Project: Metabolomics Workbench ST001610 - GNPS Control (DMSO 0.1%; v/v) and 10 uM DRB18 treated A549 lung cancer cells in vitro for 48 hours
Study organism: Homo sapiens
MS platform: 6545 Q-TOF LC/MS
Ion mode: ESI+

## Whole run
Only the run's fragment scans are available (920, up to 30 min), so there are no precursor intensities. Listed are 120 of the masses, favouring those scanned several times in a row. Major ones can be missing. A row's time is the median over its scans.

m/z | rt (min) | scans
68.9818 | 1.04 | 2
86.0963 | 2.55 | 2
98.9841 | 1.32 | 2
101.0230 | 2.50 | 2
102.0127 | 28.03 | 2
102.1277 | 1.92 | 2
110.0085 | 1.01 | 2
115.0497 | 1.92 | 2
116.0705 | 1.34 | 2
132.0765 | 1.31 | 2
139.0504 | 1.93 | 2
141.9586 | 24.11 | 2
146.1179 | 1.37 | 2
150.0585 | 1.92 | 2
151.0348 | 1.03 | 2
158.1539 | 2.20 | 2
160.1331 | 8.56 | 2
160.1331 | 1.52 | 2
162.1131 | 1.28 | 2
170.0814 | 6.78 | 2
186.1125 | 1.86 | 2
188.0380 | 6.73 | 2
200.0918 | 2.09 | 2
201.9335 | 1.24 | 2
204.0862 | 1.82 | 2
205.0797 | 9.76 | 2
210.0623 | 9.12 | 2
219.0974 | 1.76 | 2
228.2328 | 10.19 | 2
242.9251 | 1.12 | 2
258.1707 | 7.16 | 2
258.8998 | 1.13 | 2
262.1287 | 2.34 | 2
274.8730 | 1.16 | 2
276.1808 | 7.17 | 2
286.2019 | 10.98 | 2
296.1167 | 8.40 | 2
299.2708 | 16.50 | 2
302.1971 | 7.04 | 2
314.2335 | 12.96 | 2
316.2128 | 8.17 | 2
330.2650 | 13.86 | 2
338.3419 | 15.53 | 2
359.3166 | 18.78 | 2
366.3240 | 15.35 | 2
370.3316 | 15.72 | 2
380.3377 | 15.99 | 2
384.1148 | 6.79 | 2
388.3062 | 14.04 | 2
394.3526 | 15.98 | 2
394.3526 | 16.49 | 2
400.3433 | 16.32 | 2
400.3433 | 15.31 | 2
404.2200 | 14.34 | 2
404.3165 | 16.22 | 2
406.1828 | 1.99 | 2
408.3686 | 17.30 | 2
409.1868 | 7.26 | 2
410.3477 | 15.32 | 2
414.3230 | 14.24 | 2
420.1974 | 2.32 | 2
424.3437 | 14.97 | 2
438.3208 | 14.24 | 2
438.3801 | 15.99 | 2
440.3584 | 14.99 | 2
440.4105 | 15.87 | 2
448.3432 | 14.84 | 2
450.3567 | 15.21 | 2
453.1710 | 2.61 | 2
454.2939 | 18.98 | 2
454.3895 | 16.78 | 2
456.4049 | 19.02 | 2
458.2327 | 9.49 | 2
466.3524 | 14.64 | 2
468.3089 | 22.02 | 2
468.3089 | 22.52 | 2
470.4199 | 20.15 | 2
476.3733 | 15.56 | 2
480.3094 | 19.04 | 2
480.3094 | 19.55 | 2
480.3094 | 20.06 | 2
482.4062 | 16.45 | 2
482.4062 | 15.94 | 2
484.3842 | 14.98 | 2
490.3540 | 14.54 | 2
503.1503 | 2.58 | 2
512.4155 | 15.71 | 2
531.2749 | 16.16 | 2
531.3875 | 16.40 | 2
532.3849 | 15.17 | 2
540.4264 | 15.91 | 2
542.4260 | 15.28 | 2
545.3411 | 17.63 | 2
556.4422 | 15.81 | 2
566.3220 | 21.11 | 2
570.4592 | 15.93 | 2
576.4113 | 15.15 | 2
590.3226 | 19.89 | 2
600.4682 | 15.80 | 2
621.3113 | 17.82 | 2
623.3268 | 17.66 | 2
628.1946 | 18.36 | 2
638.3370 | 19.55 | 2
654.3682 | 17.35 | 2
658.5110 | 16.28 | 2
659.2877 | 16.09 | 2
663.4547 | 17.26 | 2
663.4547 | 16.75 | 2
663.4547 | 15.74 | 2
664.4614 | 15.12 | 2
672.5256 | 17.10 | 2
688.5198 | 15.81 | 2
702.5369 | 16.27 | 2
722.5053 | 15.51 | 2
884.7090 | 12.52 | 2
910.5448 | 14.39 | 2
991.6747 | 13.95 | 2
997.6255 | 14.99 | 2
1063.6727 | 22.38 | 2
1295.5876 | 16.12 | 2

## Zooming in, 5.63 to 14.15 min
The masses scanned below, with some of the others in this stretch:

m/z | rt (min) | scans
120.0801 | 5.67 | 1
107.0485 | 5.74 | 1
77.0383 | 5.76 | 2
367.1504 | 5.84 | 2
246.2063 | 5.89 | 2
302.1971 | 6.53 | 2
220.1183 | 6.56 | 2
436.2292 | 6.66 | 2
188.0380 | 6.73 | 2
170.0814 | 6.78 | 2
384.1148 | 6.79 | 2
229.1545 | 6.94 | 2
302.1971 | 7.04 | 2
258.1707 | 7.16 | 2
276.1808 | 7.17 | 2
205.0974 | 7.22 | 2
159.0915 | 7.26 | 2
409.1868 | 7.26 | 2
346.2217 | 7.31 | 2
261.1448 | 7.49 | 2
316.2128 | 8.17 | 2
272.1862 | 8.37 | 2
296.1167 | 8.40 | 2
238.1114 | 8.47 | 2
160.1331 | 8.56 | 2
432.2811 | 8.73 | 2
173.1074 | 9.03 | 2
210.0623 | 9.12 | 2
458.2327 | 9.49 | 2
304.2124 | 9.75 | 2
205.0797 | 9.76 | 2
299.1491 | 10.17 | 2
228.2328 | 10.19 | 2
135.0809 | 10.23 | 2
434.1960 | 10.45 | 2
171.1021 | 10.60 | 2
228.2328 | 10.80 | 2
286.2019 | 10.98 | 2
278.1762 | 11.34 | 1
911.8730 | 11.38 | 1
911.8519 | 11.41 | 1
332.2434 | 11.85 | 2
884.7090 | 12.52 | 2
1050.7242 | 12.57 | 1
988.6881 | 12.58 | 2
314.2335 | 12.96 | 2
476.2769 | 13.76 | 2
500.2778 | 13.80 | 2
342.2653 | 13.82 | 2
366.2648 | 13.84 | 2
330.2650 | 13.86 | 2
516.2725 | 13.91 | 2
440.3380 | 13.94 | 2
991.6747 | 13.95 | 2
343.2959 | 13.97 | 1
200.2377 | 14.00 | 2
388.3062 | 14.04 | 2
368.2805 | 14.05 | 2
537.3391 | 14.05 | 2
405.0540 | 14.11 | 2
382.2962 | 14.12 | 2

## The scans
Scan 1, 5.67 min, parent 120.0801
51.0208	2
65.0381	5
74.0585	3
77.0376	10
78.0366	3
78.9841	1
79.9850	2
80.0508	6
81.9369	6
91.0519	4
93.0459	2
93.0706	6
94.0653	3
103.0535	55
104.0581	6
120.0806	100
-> Precursor loses NH3 to 103.0535. Small ions: 103.0535 C8H7+, 93.0706 C7H9+, 77.0376 C6H5+, 65.0381 C5H5+.

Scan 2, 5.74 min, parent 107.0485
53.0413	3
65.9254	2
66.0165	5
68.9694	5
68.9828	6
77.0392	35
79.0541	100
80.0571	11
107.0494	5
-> Precursor loses CO to 79.0541. Small ions: 79.0541 C6H7+, 77.0392 C6H5+.

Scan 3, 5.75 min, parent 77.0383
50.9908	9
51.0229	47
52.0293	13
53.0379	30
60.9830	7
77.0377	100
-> Ion formula probably C6H5+. Possibly formed in the source.

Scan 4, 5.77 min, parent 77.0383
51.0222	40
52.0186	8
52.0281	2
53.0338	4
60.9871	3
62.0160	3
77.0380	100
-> Ion formula probably C6H5+. Possibly formed in the source.
Fragment ions:
77.0380: C6H5+ precursor
51.0222: C4H3+ (C2H2 lost)

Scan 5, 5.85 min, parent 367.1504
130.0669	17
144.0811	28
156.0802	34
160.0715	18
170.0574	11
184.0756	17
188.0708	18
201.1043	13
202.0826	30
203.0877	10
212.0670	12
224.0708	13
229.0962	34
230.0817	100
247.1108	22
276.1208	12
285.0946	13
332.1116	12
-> [M+H]+ of C17H22N2O7; probably 1-beta-D-Glucopyranosyl-L-tryptophan, NC(Cc1cn(C2OC(CO)C(O)C(O)C2O)c2ccccc12)C(=O)O or a near isomer.
Fragment ions:
332.1116: C17H18NO6+ (H2O + NH3 lost)
230.0817: C13H12NO3+
229.0962: C13H13N2O2+
224.0708: C14H10NO2+
212.0670: C10H12O5+•
188.0708: C11H10NO2+
184.0756: C12H10NO+
170.0574: C8H10O4+•
156.0802: C11H10N+
144.0811: C10H10N+

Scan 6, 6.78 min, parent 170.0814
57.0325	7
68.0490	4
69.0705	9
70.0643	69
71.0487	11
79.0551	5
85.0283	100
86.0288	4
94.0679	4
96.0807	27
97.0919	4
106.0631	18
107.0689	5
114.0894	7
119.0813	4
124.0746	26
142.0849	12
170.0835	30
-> Ion formula C8H12NO3+; adduct and structure open.
Fragment ions:
124.0746: C7H10NO+ (CH2O2 lost)
96.0807: C6H10N+ (C2H2O3 lost)
85.0283: C4H5O2+ (C4H7NO lost)
71.0487: C4H7O+ (C4H5NO2 lost)
70.0643: C4H8N+
69.0705: C5H9+
68.0490: C4H6N+
57.0325: C3H5O+

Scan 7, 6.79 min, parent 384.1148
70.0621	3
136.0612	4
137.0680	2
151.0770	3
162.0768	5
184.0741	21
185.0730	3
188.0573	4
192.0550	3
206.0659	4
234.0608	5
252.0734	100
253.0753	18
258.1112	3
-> C14H17N5O8, [M+H]+: S-N6-succinyladenosine or an isomer (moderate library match). C(=O)(O)CC(Nc1ncnc2c1ncn2C1OC(CO)C(O)C1O)C(=O)O.
Fragment ions:
252.0734: C9H10N5O4+
188.0573: C8H6N5O+

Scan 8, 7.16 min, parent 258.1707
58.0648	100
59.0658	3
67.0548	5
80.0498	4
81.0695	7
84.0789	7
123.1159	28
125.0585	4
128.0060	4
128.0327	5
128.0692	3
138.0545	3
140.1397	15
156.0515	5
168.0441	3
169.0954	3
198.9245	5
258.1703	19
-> C13H24NO4+; most likely C13H23NO4 as [M+H]+. No structure assigned.
Fragment ions:
258.1703: C13H24NO4+ precursor
123.1159: C9H15+
81.0695: C6H9+
80.0498: C5H6N+
67.0548: C5H7+
58.0648: C3H8N+
Candidates for C13H23NO4 [M+H]+, with the chance of each:
4-oxo-4-(2,2,6,6-tetramethylpiperidin-4-yl)oxybutanoic acid, CC1(C)CC(OC(=O)CCC(=O)O)CC(C)(C)N1 (0.39)
COC(=O)CC(=O)OC1CC(C)(C)NC(C)(C)C1 (0.07)
other (0.54)

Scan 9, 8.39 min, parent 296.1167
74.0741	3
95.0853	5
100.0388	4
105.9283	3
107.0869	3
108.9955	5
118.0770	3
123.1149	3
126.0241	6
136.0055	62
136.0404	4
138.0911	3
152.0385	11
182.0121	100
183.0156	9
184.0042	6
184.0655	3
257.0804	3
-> C11H22NO6S+; most likely C11H21NO6S as [M+H]+. No structure assigned. Class: Carboxylic acids and derivatives.
Fragment ions:
182.0121: C4H8NO5S+
136.0055: C3H6NO3S+
108.9955: C2H5O3S+
100.0388: C4H6NO2+
95.0853: C7H11+
Candidates for C11H21NO6S [M+H]+, with the chance of each:
CCCCCC(=O)CC(NCCS(=O)(=O)O)C(=O)O (in silico) (0.19)
other (0.81)

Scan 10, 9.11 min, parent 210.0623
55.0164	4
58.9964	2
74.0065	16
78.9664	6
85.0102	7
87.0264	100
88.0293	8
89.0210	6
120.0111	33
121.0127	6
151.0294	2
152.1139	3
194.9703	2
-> C7H16NO2S2+; most likely C7H15NO2S2 as [M+H]+. No structure assigned.
Fragment ions:
120.0111: C3H6NO2S+ (C4H10S lost)
87.0264: C4H7S+
85.0102: C4H5S+
78.9664: CH3S2+
74.0065: C2H4NS+
Candidates for C7H15NO2S2 [M+H]+, with the chance of each:
2-amino-3-(butyldisulfanyl)propanoic acid, CCCCSSCC(N)C(=O)O (0.38)
2-amino-3-(3-methylsulfanylpropylsulfanyl)propanoic acid, CSCCCSCC(N)C(=O)O (0.12)
CC(C)CSSCC(N)C(=O)O (in silico) (0.06)
other (0.44)

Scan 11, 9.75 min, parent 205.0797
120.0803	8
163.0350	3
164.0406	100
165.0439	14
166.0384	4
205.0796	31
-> C11H13N2S+; most likely C11H12N2S as [M+H]+. No structure assigned.
Fragment ions:
205.0796: C11H13N2S+ precursor
164.0406: C8H8N2S+•
120.0803: C8H10N+ (C3H3NS lost)
Candidates for C11H12N2S [M+H]+, with the chance of each:
1-methyl-2-prop-2-enylsulfanylbenzimidazole, C=CCSc1nc2ccccc2n1C (0.21)
other (0.79)

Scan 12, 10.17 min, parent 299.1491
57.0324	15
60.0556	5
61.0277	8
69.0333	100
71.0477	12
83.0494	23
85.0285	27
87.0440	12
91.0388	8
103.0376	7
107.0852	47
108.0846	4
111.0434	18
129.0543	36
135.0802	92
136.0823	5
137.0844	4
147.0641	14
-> C15H23O6+; most likely C15H22O6 as [M+H]+. No structure assigned.
Fragment ions:
147.0641: C6H11O4+
135.0802: C9H11O+
129.0543: C6H9O3+
111.0434: C6H7O2+
107.0852: C8H11+
91.0388: C3H7O3+
87.0440: C4H7O2+
85.0285: C4H5O2+
83.0494: C5H7O+
69.0333: C4H5O+
61.0277: C2H5O2+
Candidates for C15H22O6 [M+H]+, with the chance of each:
Cc1ccc(C2OCC(O)C(C(O)C(O)CO)O2)cc1C (0.14)
Cc1ccc(C2OC(CO)C(O)C(C(O)CO)O2)cc1C (0.11)
Cc1ccc(C2OCC(O)C(C(O)C(O)CO)O2)c(C)c1 (0.05)
other (0.70)

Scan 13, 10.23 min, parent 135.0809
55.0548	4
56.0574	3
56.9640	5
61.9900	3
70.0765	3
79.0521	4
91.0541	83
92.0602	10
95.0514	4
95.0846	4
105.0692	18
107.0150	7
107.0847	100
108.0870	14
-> C9H11O+; most likely C9H10O as [M+H]+. No structure assigned.
Fragment ions:
107.0847: C8H11+ (CO lost)
105.0692: C8H9+ (CH2O lost)
91.0541: C7H7+ (C2H4O lost)
Candidates for C9H10O [M+H]+, with the chance of each:
3,4-Dimethylbenzaldehyde, Cc1ccc(C=O)cc1C (0.10)
2,4-Dimethylbenzaldehyde, Cc1ccc(C=O)c(C)c1 (0.10)
other (0.80)

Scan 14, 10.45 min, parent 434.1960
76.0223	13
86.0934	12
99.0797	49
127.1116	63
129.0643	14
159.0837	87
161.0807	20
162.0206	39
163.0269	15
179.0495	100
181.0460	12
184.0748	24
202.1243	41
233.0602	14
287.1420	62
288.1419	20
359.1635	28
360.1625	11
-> C18H32N3O7S+; most likely C18H31N3O7S as [M+H]+. No structure assigned.
Fragment ions:
359.1635: C16H27N2O5S+ (C2H5NO2 lost)
288.1419: C17H22NOS+
287.1420: C13H23N2O3S+
233.0602: C16H9O2+
181.0460: C4H9N2O6+
179.0495: C13H7O+
161.0807: C7H13O4+
159.0837: C8H15OS+
127.1116: C8H15O+
99.0797: C6H11O+
76.0223: C2H6NS+
Candidates for C18H31N3O7S [M+H]+, with the chance of each:
CCCCCC(=O)CCSCC(NC(=O)CCC(N)C(=O)O)C(=O)NCC(=O)O (in silico) (0.21)
other (0.79)

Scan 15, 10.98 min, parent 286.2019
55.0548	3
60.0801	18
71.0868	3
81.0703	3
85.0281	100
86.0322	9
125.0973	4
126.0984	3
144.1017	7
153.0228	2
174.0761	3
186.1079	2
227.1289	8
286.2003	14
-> acylcarnitine; CAR 8:1; C15H27NO4; [M+H]+. Double-bond position and branching are not determined.
Fragment ions:
286.2003: C15H28NO4+ precursor
144.1017: C7H14NO2+
85.0281: C4H5O2+
60.0801: C3H10N+

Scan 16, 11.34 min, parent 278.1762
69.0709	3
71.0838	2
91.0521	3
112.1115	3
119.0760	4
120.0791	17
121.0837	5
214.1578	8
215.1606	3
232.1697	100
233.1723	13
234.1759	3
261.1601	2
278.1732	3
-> Precursor loses CH2O2 to 232.1697. Ranked ion formulas (unconfirmed): C16H24NO3+ 0.88. The first would be C16H23NO3 as [M+H]+. Assuming C16H24NO3+: peaks explained: 232.1697 C15H22NO+, 214.1578 C15H20N+.

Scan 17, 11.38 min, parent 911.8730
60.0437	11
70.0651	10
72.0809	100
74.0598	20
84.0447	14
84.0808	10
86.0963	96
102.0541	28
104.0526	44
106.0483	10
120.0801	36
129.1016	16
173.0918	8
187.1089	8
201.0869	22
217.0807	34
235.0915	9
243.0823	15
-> Small ions: 173.0918 C7H13N2O3+, 120.0801 C8H10N+, 102.0541 C4H8NO2+, 86.0963 C5H12N+, 84.0808 C5H10N+, 84.0447 C4H6NO+, 74.0598 C3H8NO+, 72.0809 C4H10N+, 70.0651 C4H8N+, 60.0437 C2H6NO+. Possible markers: 120.0801 (phenylalanine immonium), 86.0963 (leucine or isoleucine immonium).

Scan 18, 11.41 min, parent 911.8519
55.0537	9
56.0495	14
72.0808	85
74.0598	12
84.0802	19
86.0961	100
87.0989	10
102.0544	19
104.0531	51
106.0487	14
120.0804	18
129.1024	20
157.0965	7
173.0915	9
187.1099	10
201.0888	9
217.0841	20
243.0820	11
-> Small ions: 173.0915 C7H13N2O3+, 129.1024 C6H13N2O+, 120.0804 C8H10N+, 102.0544 C4H8NO2+, 86.0961 C5H12N+, 84.0802 C5H10N+, 74.0598 C3H8NO+, 72.0808 C4H10N+, 56.0495 C3H6N+, 55.0537 C4H7+. Possible markers: 120.0804 (phenylalanine immonium), 86.0961 (leucine or isoleucine immonium), 84.0802 (lysine or pipecolate immonium).

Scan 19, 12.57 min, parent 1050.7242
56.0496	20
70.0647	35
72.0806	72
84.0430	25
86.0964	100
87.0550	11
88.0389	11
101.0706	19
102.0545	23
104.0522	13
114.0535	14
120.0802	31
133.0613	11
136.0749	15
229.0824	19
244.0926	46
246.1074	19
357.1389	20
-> Small ions: 120.0802 C8H10N+, 102.0545 C4H8NO2+, 101.0706 C4H9N2O+, 88.0389 C3H6NO2+, 87.0550 C3H7N2O+, 86.0964 C5H12N+, 72.0806 C4H10N+, 70.0647 C4H8N+, 56.0496 C3H6N+. Possible markers: 120.0802 (phenylalanine immonium), 86.0964 (leucine or isoleucine immonium), 70.0647 (proline immonium).

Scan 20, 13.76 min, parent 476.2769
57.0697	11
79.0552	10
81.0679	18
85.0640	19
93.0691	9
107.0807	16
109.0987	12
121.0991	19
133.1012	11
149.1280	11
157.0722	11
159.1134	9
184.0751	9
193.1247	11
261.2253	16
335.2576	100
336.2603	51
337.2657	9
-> Ion formula probably C23H43NO7P+.

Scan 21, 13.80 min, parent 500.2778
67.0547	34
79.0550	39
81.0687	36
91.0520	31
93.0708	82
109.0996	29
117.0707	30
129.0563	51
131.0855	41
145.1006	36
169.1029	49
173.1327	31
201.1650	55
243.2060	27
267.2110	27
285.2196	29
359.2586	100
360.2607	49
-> Ion formula C25H43NO7P+; adduct and structure open.
Fragment ions:
359.2586: C23H35O3+
285.2196: C20H29O+
267.2110: C20H27+
173.1327: C13H17+
145.1006: C11H13+
131.0855: C10H11+
129.0563: C9H7N+•
79.0550: C6H7+
67.0547: C5H7+

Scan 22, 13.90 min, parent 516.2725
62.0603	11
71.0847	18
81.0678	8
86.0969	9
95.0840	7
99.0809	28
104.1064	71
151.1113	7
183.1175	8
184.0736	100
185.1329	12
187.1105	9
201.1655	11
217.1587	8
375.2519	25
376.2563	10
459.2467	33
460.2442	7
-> Precursor loses C2H8NO4P to 375.2519. Small ions: 104.1064 C5H14NO+, 99.0809 C6H11O+, 86.0969 C5H12N+, 71.0847 C5H11+, 62.0603 C2H8NO+. Possible markers: 104.1064 (choline). Ranked ion formulas (unconfirmed): C27H38N3O7+ 0.13.

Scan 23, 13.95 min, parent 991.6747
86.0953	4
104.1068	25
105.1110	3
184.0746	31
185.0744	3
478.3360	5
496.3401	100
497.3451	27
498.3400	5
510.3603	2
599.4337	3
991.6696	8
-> Ion formula C48H101N2O14P2+; adduct and structure open.
Fragment ions:
991.6696: C48H101N2O14P2+ precursor
104.1068: C5H14NO+
86.0953: C5H12N+

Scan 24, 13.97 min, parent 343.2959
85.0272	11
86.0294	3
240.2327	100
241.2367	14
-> Ranked ion formulas (unconfirmed): C19H39N2O3+ 0.35.

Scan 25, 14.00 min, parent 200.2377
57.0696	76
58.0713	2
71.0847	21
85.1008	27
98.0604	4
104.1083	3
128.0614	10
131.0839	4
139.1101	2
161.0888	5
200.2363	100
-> Ion formula C13H30N+; adduct and structure open.
Fragment ions:
200.2363: C13H30N+ precursor
85.1008: C6H13+
71.0847: C5H11+
57.0696: C4H9+

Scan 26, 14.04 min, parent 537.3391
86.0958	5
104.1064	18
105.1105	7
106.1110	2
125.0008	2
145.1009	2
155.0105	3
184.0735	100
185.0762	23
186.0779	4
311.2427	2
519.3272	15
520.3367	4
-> Precursor loses H2O to 519.3272. Small ions: 104.1064 C5H14NO+, 86.0958 C5H12N+. Possible markers: 104.1064 (choline).

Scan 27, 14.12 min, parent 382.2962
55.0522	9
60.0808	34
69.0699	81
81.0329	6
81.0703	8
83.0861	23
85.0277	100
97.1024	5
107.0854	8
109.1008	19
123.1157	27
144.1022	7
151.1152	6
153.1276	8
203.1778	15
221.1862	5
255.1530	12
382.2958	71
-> [M+H]+ of CAR 15:2, C22H39NO4 (rule-based lipid annotation). Double-bond position and branching are not determined.
Fragment ions:
382.2958: C22H40NO4+ precursor
153.1276: C10H17O+
144.1022: C7H14NO2+
123.1157: C9H15+
109.1008: C8H13+
107.0854: C8H11+
85.0277: C4H5O2+
83.0861: C6H11+
81.0703: C6H9+
81.0329: C5H5O+
69.0699: C5H9+
60.0808: C3H10N+

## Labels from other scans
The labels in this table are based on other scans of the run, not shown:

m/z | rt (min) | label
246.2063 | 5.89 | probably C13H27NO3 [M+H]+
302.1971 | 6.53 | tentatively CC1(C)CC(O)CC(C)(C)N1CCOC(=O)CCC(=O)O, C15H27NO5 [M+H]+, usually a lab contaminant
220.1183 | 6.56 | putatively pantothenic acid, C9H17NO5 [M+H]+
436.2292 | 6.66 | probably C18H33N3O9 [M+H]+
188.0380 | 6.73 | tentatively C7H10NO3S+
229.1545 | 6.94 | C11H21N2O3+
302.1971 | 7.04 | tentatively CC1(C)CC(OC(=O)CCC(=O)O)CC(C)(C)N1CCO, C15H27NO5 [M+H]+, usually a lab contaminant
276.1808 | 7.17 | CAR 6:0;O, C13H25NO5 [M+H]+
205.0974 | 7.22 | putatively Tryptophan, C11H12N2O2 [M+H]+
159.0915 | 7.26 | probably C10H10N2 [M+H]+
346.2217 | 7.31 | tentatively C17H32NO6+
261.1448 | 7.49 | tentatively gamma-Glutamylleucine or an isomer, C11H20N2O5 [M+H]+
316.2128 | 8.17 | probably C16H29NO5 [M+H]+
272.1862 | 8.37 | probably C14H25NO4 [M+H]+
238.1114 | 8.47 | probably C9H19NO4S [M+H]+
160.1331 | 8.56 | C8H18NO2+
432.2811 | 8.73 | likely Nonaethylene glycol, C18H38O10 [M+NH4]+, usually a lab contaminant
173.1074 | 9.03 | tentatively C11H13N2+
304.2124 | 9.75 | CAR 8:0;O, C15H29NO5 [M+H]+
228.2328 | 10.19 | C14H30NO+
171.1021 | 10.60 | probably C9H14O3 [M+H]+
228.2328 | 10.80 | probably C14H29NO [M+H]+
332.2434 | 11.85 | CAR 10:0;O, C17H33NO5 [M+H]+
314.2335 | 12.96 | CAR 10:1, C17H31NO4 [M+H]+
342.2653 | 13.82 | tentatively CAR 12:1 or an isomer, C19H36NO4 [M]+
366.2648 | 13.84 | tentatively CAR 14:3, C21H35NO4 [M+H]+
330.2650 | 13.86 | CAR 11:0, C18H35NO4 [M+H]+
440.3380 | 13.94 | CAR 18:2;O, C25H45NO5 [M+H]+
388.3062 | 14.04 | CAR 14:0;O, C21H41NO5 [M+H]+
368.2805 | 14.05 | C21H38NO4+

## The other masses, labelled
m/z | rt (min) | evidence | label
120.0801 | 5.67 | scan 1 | unlabelled
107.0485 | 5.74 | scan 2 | unlabelled
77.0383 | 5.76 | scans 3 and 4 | tentatively C6H5+
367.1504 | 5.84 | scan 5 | likely 1-beta-D-Glucopyranosyl-L-tryptophan or an isomer, C17H22N2O7 [M+H]+
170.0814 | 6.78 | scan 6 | C8H12NO3+
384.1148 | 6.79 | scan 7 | tentatively S-N6-succinyladenosine or an isomer, C14H17N5O8 [M+H]+
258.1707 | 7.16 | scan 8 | probably C13H23NO4 [M+H]+
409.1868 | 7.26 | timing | probably [2M+H]+ of the molecule that gives 205.0974 (putatively Tryptophan)
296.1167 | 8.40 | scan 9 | probably C11H21NO6S [M+H]+
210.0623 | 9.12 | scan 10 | probably C7H15NO2S2 [M+H]+
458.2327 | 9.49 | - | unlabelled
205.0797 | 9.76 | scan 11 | probably C11H12N2S [M+H]+
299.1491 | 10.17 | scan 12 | probably C15H22O6 [M+H]+
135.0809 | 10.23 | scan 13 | probably C9H10O [M+H]+
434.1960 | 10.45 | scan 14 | probably C18H31N3O7S [M+H]+
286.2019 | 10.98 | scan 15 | CAR 8:1, C15H27NO4 [M+H]+
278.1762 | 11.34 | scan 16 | unlabelled
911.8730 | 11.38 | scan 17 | unlabelled
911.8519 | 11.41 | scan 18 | unlabelled
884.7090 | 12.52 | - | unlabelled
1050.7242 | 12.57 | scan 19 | unlabelled
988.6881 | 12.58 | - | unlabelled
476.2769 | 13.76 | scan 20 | tentatively C23H43NO7P+
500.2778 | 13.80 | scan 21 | C25H43NO7P+
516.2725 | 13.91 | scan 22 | unlabelled
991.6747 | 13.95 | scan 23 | C48H101N2O14P2+
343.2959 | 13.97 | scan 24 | unlabelled
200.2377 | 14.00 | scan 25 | C13H30N+
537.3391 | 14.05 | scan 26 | unlabelled
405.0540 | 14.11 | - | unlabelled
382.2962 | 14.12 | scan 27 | CAR 15:2, C22H39NO4 [M+H]+

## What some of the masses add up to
- At 7.22 min, 2 masses probably come from one molecule, putatively Tryptophan (C11H12N2O2): 205.0974 [M+H]+ and 409.1868 [2M+H]+.